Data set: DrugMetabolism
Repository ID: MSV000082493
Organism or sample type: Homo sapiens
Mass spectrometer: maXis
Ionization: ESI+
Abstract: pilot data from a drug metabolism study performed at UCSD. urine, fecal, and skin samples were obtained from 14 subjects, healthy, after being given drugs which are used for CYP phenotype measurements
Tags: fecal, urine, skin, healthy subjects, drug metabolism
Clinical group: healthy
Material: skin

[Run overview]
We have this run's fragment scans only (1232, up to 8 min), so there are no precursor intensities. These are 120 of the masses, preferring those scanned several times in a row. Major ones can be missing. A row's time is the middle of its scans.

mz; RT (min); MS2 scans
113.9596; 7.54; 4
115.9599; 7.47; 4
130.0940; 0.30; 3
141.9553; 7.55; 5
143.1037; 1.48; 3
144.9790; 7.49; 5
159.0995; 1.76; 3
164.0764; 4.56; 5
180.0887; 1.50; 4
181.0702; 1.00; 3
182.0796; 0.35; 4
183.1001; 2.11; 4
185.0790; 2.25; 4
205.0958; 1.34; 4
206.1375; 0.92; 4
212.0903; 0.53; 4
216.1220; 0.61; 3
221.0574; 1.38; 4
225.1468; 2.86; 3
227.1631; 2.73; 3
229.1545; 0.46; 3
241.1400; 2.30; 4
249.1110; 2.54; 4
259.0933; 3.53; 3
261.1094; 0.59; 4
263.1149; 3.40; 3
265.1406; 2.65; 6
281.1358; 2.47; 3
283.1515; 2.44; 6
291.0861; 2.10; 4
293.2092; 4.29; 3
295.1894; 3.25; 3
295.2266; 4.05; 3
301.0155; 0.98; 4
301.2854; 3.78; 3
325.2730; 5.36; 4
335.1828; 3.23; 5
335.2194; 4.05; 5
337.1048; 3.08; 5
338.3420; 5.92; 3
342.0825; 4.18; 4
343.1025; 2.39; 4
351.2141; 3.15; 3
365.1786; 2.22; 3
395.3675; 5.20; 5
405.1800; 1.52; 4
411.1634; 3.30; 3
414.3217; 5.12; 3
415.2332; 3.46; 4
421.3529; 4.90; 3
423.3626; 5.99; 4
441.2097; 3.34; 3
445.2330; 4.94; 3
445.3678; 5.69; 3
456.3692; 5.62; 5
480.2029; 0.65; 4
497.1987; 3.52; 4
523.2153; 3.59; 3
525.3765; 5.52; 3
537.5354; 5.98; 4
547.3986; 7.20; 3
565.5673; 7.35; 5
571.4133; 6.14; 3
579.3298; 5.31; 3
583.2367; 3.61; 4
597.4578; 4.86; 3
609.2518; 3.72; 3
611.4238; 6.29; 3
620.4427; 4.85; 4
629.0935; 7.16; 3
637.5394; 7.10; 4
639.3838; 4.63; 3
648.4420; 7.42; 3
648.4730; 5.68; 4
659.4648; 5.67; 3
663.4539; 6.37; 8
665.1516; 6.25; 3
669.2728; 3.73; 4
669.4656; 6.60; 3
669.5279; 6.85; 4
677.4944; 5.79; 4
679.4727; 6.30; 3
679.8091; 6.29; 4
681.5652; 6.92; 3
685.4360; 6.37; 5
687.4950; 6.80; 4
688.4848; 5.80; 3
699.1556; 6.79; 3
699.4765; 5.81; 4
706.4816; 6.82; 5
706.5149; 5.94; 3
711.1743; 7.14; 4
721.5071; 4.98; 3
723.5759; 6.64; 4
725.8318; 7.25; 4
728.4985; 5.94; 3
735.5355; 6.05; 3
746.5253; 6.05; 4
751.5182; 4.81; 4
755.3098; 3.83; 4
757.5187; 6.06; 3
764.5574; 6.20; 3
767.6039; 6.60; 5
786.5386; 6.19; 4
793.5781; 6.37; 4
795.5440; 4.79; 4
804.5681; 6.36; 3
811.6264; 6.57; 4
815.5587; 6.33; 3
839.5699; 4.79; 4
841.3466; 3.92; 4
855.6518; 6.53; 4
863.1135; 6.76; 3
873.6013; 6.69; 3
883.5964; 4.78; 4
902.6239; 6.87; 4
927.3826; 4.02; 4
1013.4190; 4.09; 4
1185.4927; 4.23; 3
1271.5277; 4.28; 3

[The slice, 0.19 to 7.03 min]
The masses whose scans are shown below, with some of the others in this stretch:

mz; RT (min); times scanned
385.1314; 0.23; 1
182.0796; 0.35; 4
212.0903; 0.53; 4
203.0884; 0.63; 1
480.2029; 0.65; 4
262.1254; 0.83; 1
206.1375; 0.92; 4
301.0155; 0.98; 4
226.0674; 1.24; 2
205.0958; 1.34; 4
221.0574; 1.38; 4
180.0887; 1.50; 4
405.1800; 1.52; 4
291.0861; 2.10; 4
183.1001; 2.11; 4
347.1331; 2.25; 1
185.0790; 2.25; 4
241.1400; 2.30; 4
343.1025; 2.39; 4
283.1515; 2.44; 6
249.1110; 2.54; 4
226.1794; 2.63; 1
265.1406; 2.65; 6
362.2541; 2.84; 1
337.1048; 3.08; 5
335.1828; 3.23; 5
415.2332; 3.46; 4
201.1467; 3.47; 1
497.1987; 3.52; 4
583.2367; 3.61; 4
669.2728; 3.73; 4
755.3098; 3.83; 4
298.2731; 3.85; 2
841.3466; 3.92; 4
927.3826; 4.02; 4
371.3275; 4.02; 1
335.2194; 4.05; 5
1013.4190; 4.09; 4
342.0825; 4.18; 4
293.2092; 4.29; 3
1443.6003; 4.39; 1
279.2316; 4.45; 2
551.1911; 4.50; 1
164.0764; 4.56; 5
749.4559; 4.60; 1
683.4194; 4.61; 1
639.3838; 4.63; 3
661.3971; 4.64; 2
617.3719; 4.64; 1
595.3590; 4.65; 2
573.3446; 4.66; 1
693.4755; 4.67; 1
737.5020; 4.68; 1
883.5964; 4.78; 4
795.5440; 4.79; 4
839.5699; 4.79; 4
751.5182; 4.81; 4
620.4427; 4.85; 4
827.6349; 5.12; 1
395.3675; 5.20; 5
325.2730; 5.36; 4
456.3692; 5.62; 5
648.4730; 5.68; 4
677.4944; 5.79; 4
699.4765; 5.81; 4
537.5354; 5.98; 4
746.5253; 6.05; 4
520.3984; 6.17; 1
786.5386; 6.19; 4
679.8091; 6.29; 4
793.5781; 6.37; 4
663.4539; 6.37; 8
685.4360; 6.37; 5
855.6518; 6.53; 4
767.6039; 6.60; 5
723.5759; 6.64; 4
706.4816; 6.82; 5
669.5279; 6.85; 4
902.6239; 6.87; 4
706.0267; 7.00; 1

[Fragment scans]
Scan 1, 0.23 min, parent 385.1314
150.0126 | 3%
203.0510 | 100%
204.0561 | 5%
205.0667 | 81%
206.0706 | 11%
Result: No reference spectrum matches. Candidate ion formulas, none certain: C18H25O7S+, score 0.31. Losses from the precursor: C6H12O6 to 205.0667.

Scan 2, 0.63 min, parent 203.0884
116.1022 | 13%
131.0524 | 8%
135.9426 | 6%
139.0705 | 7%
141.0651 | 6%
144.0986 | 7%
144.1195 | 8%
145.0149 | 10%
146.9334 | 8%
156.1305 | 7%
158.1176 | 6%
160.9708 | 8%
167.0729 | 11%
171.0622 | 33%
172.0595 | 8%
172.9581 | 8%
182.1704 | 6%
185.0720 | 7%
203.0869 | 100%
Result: Best ion formula, uncertain: C7H16NaO5+. This spectrum alone may not be enough to confirm it.

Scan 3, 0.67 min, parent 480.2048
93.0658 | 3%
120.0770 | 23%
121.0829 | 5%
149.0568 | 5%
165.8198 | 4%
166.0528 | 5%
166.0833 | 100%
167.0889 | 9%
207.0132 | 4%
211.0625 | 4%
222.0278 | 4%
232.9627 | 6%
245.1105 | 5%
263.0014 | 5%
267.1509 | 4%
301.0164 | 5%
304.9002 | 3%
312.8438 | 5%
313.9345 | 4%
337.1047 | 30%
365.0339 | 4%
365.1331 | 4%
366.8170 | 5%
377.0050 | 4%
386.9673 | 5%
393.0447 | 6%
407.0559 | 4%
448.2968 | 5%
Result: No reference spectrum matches. No confident formula.

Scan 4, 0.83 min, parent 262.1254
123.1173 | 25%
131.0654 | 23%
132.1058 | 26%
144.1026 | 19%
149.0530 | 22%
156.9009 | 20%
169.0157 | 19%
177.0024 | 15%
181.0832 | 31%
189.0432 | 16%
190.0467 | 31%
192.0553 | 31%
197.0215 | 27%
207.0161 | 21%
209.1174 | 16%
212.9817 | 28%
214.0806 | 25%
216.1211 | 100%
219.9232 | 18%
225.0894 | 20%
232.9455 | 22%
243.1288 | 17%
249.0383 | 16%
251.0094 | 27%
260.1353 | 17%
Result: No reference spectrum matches. No confident formula. Losses from the precursor: CH2O2 to 216.1211. Small ions: 144.1026 C7H14NO2+, 123.1173 C9H15+.

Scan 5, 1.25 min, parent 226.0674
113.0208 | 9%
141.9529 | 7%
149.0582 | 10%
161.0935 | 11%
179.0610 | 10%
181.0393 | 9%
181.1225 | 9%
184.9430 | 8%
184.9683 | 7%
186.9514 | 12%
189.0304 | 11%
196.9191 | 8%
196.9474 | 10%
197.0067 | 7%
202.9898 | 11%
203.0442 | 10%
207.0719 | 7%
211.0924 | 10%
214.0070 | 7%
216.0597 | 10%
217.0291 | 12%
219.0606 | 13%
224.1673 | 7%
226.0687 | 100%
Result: Best ion formula, uncertain: C8H13NNaO5+. This ion alone may not settle the call.

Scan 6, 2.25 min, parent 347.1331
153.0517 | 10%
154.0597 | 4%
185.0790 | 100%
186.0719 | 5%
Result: C15H23O9+; most likely C15H22O9 as [M+H]+. No structure assigned.
Assigned peaks: 185.0790 C9H13O4+
Ranked candidates for C15H22O9 [M+H]+: COc1cc(COC2OC(CO)C(O)C(O)C2O)cc(OC)c1O (19%); not listed (81%)

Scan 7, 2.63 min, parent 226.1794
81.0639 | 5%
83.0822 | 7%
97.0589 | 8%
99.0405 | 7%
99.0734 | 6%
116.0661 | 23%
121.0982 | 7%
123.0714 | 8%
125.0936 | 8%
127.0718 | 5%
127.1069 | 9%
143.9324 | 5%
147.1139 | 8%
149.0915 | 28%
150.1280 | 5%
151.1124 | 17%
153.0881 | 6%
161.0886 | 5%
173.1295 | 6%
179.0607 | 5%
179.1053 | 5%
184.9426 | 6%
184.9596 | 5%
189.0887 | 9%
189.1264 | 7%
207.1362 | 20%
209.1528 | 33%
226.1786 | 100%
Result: Best ion formula, uncertain: C13H24NO2+.

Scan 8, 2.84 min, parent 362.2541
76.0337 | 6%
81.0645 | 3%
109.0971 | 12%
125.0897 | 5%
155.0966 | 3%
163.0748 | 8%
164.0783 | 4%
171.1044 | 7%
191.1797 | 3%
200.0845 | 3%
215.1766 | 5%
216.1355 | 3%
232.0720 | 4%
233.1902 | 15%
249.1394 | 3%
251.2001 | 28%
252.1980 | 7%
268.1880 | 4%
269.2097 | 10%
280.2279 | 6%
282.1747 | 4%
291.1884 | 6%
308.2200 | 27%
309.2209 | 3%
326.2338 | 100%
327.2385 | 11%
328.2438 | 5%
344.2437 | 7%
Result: C18H36NO6+; most likely C18H35NO6 as [M+H]+. No structure assigned.
Assigned peaks: 163.0748 C10H11O2+; 215.1766 C16H23+; 233.1902 C16H25O+; 251.2001 C16H27O2+; 268.1880 C15H26NO3+; 269.2097 C16H29O3+; 280.2279 C17H30NO2+; 308.2200 C18H30NO3+; 326.2338 C18H32NO4+; 344.2437 C18H34NO5+
Ranked candidates for C18H35NO6 [M+H]+: O=C(O)CNC(=O)CCCCCCCC(O)C(O)CCCCCCO (in silico) (17%); not listed (83%)

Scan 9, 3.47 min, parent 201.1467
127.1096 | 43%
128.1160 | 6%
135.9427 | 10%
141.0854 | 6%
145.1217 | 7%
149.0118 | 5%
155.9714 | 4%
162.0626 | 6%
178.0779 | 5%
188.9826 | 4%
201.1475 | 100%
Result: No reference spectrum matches. Candidate ion formulas, none certain: C11H21O3+, score 0.16.

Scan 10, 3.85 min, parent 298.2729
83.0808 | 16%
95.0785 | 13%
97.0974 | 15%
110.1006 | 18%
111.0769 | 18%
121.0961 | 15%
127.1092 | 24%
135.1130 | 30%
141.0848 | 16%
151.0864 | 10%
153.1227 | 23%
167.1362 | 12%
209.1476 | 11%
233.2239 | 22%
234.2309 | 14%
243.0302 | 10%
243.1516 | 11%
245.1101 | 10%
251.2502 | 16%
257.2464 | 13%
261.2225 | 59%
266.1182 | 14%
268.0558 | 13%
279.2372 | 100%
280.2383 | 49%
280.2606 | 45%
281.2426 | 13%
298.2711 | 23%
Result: Best ion formula, uncertain: C18H36NO2+. Some main peaks are unassigned, so the spectrum may be mixed.

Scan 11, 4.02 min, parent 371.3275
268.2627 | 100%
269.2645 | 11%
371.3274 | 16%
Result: The ion is C21H43N2O3+.
Assigned peaks: 268.2627 C17H34NO+; 371.3274 precursor

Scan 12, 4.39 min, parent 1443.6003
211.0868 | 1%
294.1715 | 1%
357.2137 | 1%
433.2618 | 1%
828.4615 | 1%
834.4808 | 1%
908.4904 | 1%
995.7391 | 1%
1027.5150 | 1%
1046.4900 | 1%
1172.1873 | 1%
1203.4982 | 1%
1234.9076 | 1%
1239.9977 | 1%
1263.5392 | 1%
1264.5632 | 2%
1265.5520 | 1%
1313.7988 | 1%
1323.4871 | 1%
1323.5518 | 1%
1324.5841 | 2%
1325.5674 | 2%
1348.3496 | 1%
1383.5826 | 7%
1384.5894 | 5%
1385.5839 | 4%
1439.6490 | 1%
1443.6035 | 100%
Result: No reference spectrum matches. No confident formula. Losses from the precursor: C2H4O2 to 1383.5826, C6H12O6 to 1263.5392.

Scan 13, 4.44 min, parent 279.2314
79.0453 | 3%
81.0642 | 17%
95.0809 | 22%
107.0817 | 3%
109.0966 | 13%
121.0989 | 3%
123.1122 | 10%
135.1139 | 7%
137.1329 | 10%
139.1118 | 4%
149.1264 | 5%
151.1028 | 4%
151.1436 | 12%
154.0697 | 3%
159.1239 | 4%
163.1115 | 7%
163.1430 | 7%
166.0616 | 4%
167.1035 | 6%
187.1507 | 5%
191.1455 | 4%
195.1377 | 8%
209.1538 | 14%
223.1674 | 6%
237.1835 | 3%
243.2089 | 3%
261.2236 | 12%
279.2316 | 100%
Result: The ion is C18H31O2+.

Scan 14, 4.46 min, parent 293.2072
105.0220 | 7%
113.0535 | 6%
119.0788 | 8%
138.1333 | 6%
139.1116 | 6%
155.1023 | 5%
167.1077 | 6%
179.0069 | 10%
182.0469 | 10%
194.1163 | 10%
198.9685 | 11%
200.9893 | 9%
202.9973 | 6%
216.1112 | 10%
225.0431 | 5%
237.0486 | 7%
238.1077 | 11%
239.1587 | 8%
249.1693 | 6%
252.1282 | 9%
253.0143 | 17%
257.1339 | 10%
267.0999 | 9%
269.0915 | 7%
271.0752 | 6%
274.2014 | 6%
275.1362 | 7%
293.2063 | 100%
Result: The ion is C16H30NaO3+. This ion alone may not settle the call.

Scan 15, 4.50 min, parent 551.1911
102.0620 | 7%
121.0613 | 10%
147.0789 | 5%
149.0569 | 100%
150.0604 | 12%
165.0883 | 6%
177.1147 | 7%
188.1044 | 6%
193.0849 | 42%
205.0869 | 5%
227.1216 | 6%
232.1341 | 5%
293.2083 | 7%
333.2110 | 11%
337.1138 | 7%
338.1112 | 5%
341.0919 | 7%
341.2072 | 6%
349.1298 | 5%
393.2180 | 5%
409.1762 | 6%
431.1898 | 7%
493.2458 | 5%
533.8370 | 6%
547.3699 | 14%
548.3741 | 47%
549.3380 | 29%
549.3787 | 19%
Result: The ion is C30H31O10+. A better scan would help confirm this. Some main peaks are unassigned, so the spectrum may be mixed.

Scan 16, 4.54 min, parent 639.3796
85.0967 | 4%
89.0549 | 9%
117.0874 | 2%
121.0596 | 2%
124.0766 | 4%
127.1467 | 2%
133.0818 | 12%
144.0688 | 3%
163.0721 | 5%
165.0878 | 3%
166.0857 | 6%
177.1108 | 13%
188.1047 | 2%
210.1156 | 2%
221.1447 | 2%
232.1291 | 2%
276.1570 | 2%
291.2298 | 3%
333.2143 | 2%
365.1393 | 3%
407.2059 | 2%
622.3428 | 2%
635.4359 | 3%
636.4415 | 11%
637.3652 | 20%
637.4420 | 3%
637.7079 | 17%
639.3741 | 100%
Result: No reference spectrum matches. No confident formula. Small ions: 127.1467 C9H19+, 124.0766 C7H10NO+.

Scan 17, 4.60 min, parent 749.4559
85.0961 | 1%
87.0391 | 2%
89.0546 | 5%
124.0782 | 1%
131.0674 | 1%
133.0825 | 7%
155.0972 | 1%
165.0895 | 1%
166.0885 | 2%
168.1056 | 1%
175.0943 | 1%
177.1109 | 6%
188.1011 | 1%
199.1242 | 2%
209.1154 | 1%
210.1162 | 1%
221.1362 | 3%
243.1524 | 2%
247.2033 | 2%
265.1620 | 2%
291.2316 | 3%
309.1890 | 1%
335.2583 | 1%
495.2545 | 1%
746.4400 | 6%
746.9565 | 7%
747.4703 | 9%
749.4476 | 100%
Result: Best ion formula, uncertain: C34H69O17+.

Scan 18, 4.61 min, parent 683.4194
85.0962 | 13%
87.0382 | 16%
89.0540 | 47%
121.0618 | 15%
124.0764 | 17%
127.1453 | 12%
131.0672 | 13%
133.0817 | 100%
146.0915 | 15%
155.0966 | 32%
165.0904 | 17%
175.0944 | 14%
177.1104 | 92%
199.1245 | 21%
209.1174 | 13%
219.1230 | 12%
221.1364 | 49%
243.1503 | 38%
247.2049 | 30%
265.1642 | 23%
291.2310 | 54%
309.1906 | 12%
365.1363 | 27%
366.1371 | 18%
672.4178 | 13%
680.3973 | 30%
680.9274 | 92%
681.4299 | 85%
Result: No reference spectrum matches. No confident formula. Small ions: 124.0764 C7H10NO+.

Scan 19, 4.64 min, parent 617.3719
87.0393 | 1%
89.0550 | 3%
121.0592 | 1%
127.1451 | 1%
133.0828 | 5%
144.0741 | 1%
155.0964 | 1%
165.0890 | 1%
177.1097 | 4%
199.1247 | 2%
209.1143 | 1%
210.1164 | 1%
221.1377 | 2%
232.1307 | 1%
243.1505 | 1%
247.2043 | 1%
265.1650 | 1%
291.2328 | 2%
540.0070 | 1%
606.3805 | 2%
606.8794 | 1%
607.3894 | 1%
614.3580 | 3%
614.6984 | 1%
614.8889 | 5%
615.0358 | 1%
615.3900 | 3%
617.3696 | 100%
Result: Best ion formula, uncertain: C28H57O14+. A better scan would help confirm this.

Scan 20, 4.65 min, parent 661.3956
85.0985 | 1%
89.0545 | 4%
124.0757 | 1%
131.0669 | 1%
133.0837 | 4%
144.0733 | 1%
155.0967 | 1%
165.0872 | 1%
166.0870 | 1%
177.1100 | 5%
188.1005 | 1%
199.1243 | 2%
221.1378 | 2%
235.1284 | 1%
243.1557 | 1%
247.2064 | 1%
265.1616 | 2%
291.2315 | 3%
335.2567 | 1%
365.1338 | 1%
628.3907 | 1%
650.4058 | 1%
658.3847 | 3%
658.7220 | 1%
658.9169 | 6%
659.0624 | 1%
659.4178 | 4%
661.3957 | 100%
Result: Best ion formula, uncertain: C30H61O15+.

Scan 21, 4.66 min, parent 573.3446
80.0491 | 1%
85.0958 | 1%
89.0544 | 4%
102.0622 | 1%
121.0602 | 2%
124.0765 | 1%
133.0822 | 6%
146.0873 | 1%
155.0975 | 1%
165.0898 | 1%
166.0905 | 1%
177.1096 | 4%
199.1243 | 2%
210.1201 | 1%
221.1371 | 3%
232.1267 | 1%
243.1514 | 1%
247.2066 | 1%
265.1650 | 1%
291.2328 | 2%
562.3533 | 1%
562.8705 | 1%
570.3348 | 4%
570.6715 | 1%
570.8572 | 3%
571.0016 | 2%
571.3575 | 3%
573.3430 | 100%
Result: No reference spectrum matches. No confident formula. Small ions: 124.0765 C7H10NO+.

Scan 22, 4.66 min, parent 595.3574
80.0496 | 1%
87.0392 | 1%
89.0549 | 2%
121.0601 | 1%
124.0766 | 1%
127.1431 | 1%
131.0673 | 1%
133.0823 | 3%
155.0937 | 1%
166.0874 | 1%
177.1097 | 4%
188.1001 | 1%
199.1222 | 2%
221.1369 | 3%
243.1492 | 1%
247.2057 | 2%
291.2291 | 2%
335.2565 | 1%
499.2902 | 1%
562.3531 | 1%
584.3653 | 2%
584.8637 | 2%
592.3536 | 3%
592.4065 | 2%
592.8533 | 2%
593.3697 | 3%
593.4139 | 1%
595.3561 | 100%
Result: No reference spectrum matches. No confident formula. Small ions: 124.0766 C7H10NO+, 80.0496 C5H6N+.

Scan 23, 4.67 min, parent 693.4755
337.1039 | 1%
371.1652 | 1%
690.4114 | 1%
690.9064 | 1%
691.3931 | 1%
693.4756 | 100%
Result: Best ion formula, uncertain: C34H70NaO12+. A better scan would help confirm this.

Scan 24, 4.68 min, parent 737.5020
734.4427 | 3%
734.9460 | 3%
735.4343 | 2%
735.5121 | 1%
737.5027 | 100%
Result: Best ion formula, uncertain: C36H74NaO13+. A better scan would help confirm this.

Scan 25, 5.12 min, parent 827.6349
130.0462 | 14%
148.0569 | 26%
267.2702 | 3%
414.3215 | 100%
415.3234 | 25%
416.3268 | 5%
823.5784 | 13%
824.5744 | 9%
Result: The ion is C46H87N2O10+.
Assigned peaks: 414.3215 C23H44NO5+

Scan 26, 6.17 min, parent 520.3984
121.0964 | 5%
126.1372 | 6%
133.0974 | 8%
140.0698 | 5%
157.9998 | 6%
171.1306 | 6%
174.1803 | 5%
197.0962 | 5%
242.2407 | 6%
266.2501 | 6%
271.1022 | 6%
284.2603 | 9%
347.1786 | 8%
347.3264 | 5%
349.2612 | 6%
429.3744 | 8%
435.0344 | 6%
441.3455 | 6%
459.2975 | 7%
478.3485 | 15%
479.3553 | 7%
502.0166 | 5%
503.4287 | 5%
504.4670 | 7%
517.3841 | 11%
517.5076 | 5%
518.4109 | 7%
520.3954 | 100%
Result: Best ion formula, uncertain: C29H55NNaO5+. This ion alone may not settle the call.

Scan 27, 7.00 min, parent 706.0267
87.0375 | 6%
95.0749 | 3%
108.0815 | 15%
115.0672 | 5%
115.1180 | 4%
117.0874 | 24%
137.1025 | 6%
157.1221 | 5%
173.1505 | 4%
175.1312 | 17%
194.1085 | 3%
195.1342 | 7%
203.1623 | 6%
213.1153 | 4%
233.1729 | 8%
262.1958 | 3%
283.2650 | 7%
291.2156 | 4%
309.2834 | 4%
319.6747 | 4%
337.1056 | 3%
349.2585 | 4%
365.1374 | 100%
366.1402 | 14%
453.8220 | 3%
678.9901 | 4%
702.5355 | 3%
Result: Ion C20H23BrF2N5O16+; neutral C20H22BrF2N5O16, RDBE 11; structure open.
Assigned peaks: 115.0672 C5H8FN2+; 157.1221 C9H17O2+; 175.1312 C9H19O3+; 195.1342 C7H19N2O4+

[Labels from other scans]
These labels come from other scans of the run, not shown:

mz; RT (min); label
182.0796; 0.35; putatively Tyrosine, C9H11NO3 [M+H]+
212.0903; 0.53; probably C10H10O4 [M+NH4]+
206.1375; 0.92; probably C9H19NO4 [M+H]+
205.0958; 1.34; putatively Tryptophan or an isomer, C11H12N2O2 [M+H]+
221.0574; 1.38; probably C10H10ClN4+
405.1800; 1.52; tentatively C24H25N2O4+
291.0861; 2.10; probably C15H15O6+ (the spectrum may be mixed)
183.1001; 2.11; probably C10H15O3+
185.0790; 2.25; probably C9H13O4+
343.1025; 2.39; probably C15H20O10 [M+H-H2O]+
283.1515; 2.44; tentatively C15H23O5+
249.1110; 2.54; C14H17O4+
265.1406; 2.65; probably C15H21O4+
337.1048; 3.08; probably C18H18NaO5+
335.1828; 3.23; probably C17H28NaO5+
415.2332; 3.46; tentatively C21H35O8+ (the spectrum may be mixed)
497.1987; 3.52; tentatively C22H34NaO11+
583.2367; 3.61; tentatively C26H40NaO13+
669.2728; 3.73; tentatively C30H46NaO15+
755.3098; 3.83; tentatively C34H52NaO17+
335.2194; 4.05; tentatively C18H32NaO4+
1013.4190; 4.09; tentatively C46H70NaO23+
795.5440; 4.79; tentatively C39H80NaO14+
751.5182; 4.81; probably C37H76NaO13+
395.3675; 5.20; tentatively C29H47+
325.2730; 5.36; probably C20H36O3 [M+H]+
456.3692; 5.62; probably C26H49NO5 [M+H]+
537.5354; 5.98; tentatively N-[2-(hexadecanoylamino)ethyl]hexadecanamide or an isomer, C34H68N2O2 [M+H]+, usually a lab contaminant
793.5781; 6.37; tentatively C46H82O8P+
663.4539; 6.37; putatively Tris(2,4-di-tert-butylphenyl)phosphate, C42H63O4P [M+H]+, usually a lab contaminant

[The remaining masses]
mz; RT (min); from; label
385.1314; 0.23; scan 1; unknown
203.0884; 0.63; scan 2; tentatively C7H16NaO5+
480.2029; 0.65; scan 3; unknown
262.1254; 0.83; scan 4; unknown
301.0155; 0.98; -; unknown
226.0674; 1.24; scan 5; tentatively C8H13NNaO5+
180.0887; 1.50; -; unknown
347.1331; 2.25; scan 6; probably C15H22O9 [M+H]+
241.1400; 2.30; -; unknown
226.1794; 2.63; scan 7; tentatively C13H24NO2+
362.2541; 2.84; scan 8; probably C18H35NO6 [M+H]+
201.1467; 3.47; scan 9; unknown
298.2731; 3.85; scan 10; tentatively C18H36NO2+ (the spectrum may be mixed)
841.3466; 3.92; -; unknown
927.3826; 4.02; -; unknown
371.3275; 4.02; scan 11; C21H43N2O3+
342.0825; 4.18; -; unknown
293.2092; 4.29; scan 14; probably C16H30NaO3+
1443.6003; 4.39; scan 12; unknown
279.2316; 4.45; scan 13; probably C18H31O2+
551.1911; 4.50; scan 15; probably C30H31O10+ (the spectrum may be mixed)
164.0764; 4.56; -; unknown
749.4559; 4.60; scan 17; tentatively C34H69O17+, in a PEG-type series, so probably a contaminant
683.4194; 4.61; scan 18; unknown
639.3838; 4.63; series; probably an ethoxylated polymer, one of a series with steps of C2H4O
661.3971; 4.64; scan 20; tentatively C30H61O15+, in a PEG-type series, so probably a contaminant
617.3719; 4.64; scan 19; tentatively C28H57O14+, in a PEG-type series, so probably a contaminant
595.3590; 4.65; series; probably an ethoxylated polymer, one of a series with steps of C2H4O
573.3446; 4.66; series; probably an ethoxylated polymer, one of a series with steps of C2H4O
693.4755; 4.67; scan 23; tentatively C34H70NaO12+
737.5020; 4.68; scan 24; tentatively C36H74NaO13+
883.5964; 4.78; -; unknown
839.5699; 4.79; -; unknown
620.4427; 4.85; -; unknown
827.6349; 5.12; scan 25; C46H87N2O10+
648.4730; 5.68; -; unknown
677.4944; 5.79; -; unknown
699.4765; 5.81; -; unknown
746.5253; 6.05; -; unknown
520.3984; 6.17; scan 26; tentatively C29H55NNaO5+
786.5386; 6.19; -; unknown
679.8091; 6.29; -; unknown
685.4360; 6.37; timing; probably [M+Na]+ of the molecule that gives 663.4539 (putatively Tris(2,4-di-tert-butylphenyl)phosphate), usually a lab contaminant
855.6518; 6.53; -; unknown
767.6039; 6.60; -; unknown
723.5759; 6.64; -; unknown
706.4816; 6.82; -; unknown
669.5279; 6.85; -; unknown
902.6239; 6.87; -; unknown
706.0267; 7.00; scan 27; C20H23BrF2N5O16+

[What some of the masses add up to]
- At 6.37 min, 2 masses probably come from one molecule, putatively Tris(2,4-di-tert-butylphenyl)phosphate (C42H63O4P), usually a lab contaminant: 663.4539 [M+H]+ and 685.4360 [M+Na]+.